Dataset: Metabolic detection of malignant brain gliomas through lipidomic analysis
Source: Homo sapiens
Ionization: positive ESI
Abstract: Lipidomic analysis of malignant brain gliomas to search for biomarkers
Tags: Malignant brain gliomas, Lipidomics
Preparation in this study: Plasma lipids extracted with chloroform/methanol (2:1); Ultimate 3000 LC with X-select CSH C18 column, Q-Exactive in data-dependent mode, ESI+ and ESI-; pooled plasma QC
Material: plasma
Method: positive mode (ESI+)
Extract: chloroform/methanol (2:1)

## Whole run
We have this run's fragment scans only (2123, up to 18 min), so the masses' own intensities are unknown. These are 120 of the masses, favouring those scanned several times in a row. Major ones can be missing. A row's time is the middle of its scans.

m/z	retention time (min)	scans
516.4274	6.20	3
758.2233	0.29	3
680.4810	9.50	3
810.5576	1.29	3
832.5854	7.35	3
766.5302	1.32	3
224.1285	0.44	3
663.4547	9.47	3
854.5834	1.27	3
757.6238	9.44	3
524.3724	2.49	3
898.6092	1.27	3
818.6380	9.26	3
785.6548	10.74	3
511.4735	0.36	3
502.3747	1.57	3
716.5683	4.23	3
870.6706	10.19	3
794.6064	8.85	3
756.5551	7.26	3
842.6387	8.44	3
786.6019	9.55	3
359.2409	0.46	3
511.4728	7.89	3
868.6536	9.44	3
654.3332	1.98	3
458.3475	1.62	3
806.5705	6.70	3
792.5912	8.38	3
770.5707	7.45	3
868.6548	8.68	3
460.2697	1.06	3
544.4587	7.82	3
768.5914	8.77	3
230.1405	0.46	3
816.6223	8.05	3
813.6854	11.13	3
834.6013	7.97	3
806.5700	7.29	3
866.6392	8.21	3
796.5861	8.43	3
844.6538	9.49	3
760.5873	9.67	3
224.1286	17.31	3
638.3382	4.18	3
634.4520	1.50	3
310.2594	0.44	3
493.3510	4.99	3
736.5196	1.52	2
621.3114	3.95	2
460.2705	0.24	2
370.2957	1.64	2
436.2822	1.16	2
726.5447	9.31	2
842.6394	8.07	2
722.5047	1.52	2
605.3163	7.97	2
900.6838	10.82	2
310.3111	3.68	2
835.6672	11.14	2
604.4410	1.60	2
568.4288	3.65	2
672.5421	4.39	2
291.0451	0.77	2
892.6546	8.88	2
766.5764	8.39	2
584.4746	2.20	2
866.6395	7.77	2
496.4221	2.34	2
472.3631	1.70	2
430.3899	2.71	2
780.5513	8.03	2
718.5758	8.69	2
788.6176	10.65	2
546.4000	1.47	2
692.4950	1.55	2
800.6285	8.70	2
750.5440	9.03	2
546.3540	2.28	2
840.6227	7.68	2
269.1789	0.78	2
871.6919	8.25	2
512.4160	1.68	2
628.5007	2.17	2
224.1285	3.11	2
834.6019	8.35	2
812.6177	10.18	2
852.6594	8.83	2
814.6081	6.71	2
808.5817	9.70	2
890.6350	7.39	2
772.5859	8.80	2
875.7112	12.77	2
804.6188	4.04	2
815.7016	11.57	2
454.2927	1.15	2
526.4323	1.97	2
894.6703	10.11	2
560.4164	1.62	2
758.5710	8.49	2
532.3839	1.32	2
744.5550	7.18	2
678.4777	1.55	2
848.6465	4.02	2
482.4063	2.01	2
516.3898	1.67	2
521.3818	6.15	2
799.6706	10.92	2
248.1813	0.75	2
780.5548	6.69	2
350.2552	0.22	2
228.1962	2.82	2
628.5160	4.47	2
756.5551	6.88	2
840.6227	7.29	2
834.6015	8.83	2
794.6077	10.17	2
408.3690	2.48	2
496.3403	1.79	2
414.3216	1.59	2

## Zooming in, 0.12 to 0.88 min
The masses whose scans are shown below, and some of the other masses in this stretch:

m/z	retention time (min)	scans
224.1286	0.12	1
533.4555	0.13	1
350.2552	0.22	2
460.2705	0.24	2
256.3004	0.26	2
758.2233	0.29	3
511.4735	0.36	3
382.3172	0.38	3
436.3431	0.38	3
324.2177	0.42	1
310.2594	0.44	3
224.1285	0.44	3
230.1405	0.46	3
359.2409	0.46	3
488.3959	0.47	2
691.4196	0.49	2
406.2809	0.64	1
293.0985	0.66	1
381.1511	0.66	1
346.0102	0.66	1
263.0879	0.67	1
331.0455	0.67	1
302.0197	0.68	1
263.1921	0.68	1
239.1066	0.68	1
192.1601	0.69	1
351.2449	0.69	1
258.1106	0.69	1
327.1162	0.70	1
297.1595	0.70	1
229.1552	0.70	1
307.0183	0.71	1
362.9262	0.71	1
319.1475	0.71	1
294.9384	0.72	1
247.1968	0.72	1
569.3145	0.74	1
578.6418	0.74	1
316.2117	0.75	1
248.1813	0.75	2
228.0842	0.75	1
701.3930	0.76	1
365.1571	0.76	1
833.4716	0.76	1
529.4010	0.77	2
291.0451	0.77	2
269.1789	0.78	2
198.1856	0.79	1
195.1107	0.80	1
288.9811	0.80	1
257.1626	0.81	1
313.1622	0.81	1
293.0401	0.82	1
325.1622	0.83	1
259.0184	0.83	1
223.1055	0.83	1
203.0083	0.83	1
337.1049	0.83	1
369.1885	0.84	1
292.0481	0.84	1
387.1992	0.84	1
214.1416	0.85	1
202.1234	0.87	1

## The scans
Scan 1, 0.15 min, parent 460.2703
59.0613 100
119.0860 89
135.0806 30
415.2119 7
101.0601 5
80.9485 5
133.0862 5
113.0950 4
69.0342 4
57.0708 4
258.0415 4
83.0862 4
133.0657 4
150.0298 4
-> By mass alone: 119.0860 C9H11+, 101.0601 C5H9O2+, 59.0613 C2H7N2+.

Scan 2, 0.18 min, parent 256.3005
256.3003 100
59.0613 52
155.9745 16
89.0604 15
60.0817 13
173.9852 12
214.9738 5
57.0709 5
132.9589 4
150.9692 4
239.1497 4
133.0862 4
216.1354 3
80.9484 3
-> Ion formula probably C17H38N+.

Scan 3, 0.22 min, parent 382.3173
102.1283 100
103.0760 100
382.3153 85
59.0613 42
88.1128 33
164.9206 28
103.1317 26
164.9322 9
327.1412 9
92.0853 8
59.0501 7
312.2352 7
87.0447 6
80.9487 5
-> By mass alone: 103.0760 C5H11O2+, 102.1283 C6H16N+, 88.1128 C5H14N+, 87.0447 C4H7O2+, 59.0501 C3H7O+.

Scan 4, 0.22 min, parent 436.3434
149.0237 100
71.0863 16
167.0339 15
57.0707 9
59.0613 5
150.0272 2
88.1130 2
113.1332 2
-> Likely formula C26H42O4 ([M+NH4]+, ion C26H46NO4+). Confidence 0.92. Class: Benzene and substituted derivatives.
Ranked candidates for C26H42O4 [M+NH4]+: Dinonyl phthalate, CCCCCCCCCOC(=O)c1ccccc1C(=O)OCCCCCCCCC 0.11 | Octyl decyl phthalate, CCCCCCCCCCOC(=O)c1ccccc1C(=O)OCCCCCCCC 0.05 | 1-O-heptyl 2-O-undecyl benzene-1,2-dicarboxylate, CCCCCCCCCCCOC(=O)c1ccccc1C(=O)OCCCCCCC 0.04 | bis(2-ethylheptyl) benzene-1,2-dicarboxylate, CCCCCC(CC)COC(=O)c1ccccc1C(=O)OCC(CC)CCCCC 0.03 | something else 0.77
Fragment ions: 57.0707: C4H9+ | 71.0863: C5H11+ | 149.0237: C8H5O3+ | 167.0339: C8H7O4+

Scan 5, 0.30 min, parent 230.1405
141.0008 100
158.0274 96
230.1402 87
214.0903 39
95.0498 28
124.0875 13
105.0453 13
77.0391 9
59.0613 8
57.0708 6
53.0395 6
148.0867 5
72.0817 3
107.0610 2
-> Ion formula probably C12H16N5+. This spectrum alone may not be enough to confirm it. Some main peaks are unassigned, so the spectrum may be mixed.

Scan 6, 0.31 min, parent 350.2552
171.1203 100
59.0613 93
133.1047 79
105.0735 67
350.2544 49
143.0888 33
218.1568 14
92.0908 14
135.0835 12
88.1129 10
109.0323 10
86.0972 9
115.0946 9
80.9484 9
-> By mass alone: 88.1129 C5H14N+, 86.0972 C5H12N+, 59.0613 C2H7N2+.

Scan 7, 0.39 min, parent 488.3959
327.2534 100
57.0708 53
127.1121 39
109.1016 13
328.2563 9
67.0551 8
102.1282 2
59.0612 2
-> Ion formula probably C27H54NO6+.
Fragment ions: 57.0708: C4H9+ | 67.0551: C5H7+ | 109.1016: C8H13+ | 127.1121: C8H15O+ | 327.2534: C19H35O4+ (C8H19NO2 lost)

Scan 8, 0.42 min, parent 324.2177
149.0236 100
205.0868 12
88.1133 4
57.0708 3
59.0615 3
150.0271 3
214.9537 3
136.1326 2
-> Tentatively 2-O-(3-methylbutyl) 1-O-pentyl benzene-1,2-dicarboxylate, CCCCCOC(=O)c1ccccc1C(=O)OCCC(C)C or a related isomer (C18H26O4, [M+NH4]+). Confidence 0.51. Class: Benzene and substituted derivatives.
Fragment ions: 149.0236: C8H5O3+

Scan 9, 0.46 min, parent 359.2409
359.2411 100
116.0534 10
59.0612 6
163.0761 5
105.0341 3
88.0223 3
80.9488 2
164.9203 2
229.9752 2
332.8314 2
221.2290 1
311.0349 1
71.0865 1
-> Ion formula C17H36NaO6+; adduct and structure open. Another ion of the same compound would help confirm this.

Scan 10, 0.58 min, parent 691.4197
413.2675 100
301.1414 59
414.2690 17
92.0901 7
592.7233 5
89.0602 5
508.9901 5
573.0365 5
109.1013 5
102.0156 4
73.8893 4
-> Likely formula C40H60O8 ([M+Na]+, ion C40H60NaO8+). Confidence 0.81.
Fragment ions: 109.1013: C8H13+ | 301.1414: C16H22NaO4+ | 413.2675: C24H38NaO4+

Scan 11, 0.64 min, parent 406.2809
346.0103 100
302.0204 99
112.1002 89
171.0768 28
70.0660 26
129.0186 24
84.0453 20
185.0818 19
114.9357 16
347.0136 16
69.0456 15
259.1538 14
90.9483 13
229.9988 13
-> Ion formula probably C20H40NO7+. This scan alone may not settle the call. Some main peaks are unassigned, so the spectrum may be mixed.

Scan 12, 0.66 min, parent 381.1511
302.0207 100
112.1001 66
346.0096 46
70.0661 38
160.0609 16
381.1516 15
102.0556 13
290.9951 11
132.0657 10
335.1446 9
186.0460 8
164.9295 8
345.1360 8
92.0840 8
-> Ion formula probably C14H25N2O10+.

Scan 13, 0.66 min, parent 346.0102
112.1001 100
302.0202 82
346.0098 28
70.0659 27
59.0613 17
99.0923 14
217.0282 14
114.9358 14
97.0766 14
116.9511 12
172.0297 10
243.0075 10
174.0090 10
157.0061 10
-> Likely iron adduct ion: FeC10H14N2O8+. Confidence 0.56.

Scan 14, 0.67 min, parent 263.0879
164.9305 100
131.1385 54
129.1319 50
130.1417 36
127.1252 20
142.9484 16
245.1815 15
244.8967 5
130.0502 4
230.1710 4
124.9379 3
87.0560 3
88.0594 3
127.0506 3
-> Ion formula C9H15N2O7+; adduct and structure open. This scan alone may not settle the call. Some main peaks are unassigned, so the spectrum may be mixed.

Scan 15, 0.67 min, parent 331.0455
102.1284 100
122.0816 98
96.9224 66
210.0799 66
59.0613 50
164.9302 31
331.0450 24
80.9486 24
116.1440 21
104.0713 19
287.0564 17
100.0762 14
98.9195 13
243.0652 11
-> Neutral losses: CO2 to 287.0564. By mass alone: 122.0816 C4H12NO3+, 116.1440 C7H18N+, 104.0713 C4H10NO2+, 102.1284 C6H16N+, 100.0762 C5H10NO+.

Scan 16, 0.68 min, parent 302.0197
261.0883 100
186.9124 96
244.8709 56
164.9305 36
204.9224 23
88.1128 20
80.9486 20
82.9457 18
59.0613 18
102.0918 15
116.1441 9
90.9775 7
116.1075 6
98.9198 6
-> By mass alone: 88.1128 C5H14N+, 59.0613 C2H7N2+.

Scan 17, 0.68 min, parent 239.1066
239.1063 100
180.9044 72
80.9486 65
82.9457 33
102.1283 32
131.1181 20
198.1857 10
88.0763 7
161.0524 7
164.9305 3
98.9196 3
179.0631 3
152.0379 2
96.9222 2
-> By mass alone: 102.1283 C6H16N+, 88.0763 C4H10NO+.

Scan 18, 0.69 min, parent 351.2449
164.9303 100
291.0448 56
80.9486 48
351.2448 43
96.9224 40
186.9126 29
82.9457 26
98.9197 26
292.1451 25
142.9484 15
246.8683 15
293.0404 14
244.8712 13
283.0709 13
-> No confident match or formula.

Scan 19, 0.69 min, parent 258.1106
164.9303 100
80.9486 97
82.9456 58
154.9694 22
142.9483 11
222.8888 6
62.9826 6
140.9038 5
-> Likely inorganic or metal-containing ion. Confidence 0.80.

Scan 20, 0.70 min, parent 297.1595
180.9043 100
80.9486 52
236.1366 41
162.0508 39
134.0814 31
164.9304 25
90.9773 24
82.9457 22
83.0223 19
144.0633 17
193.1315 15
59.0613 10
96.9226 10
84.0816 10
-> By mass alone: 134.0814 C5H12NO3+, 84.0816 C5H10N+.

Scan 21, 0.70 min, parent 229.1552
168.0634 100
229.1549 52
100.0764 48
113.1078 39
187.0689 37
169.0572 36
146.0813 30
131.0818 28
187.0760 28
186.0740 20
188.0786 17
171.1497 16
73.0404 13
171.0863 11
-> Ion formula probably C11H21N2O3+. This scan alone may not settle the call.

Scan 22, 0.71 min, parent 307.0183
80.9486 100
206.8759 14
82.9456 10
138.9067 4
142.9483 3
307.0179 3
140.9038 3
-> Likely inorganic or metal-containing ion. Confidence 0.80.

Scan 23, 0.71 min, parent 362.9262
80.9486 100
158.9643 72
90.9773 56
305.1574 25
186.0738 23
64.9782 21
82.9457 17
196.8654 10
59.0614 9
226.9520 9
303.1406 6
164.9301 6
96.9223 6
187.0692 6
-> Likely salt cluster ion. This scan alone may not settle the call. Confidence 0.77.

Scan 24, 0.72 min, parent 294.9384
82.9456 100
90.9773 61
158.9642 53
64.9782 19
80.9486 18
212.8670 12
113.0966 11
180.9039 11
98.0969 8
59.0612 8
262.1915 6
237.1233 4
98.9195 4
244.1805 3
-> Likely salt cluster ion. Confidence 0.80.

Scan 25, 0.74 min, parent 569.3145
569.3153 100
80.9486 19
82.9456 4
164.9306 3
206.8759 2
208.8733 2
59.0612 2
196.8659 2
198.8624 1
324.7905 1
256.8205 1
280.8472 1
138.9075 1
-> Ion formula probably C24H50NaO13+. Another ion of the same compound would help confirm this.

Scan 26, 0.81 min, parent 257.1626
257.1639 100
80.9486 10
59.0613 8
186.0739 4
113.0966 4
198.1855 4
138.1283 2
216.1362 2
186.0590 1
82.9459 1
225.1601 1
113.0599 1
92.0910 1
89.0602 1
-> Ion formula C14H22N2NaO+; adduct and structure open. Another ion of the same compound would help confirm this.

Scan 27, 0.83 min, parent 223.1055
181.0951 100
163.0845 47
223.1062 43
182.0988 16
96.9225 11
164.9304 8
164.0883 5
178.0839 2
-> Neutral losses: C2H2O to 181.0951, C2H4O2 to 163.0845.

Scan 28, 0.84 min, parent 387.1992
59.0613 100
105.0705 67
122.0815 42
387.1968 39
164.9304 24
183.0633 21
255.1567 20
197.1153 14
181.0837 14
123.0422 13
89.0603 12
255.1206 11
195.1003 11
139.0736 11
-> Ranked ion formulas (unconfirmed): C15H27N6O6+ 0.19. Neutral losses: C5H8O4 to 255.1567. By mass alone: 122.0815 C4H12NO3+, 105.0705 C8H9+, 89.0603 C4H9O2+, 59.0613 C2H7N2+.

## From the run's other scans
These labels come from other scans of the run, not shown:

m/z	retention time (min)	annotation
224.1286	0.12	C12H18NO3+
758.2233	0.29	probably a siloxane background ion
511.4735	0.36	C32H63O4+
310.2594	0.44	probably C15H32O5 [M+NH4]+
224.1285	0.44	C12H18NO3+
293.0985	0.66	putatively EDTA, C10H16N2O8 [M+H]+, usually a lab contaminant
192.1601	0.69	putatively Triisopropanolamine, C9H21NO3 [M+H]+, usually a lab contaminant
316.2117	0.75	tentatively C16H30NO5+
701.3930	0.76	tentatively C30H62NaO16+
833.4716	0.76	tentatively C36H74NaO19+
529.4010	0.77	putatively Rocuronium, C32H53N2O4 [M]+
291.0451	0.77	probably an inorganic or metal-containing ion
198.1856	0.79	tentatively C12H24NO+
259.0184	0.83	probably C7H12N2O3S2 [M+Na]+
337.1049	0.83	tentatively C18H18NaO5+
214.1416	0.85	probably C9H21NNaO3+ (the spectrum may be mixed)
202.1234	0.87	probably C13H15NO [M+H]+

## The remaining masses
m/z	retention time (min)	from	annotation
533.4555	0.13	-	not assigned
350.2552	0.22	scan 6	not assigned
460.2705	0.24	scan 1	not assigned
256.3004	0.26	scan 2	tentatively C17H38N+
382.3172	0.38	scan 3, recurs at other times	not assigned (perhaps background, or a peak's tail)
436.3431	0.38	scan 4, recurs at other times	probably C26H42O4 [M+NH4]+ (perhaps background, or a peak's tail)
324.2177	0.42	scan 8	tentatively 2-O-(3-methylbutyl) 1-O-pentyl benzene-1,2-dicarboxylate or an isomer, C18H26O4 [M+NH4]+, usually a lab contaminant
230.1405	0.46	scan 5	tentatively C12H16N5+ (the spectrum may be mixed)
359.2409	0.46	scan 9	probably C17H36NaO6+
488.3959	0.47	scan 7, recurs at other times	tentatively C27H54NO6+ (perhaps background, or a peak's tail)
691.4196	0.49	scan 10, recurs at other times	probably C40H60O8 [M+Na]+ (perhaps background, or a peak's tail)
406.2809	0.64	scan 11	tentatively C20H40NO7+ (the spectrum may be mixed)
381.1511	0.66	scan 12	tentatively C14H25N2O10+
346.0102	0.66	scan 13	probably an iron adduct ion
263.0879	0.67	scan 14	probably C9H15N2O7+ (the spectrum may be mixed)
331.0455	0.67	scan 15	not assigned
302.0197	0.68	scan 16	not assigned
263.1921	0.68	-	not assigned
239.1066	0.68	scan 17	not assigned
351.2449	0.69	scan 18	not assigned
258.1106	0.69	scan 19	probably an inorganic or metal-containing ion
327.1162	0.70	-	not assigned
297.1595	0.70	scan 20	not assigned
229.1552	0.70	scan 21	tentatively C11H21N2O3+
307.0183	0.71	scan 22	probably an inorganic or metal-containing ion
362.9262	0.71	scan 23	probably a salt cluster ion
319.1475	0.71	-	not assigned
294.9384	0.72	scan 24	probably a salt cluster ion
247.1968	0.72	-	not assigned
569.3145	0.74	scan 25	tentatively C24H50NaO13+
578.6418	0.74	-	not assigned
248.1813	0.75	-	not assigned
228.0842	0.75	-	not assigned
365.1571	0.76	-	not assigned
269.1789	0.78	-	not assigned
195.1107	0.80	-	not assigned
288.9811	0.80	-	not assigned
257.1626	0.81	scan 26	probably C14H22N2NaO+
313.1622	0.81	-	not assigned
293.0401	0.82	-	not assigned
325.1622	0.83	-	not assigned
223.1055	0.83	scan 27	not assigned
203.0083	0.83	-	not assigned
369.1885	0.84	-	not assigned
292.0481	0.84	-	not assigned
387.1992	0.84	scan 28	not assigned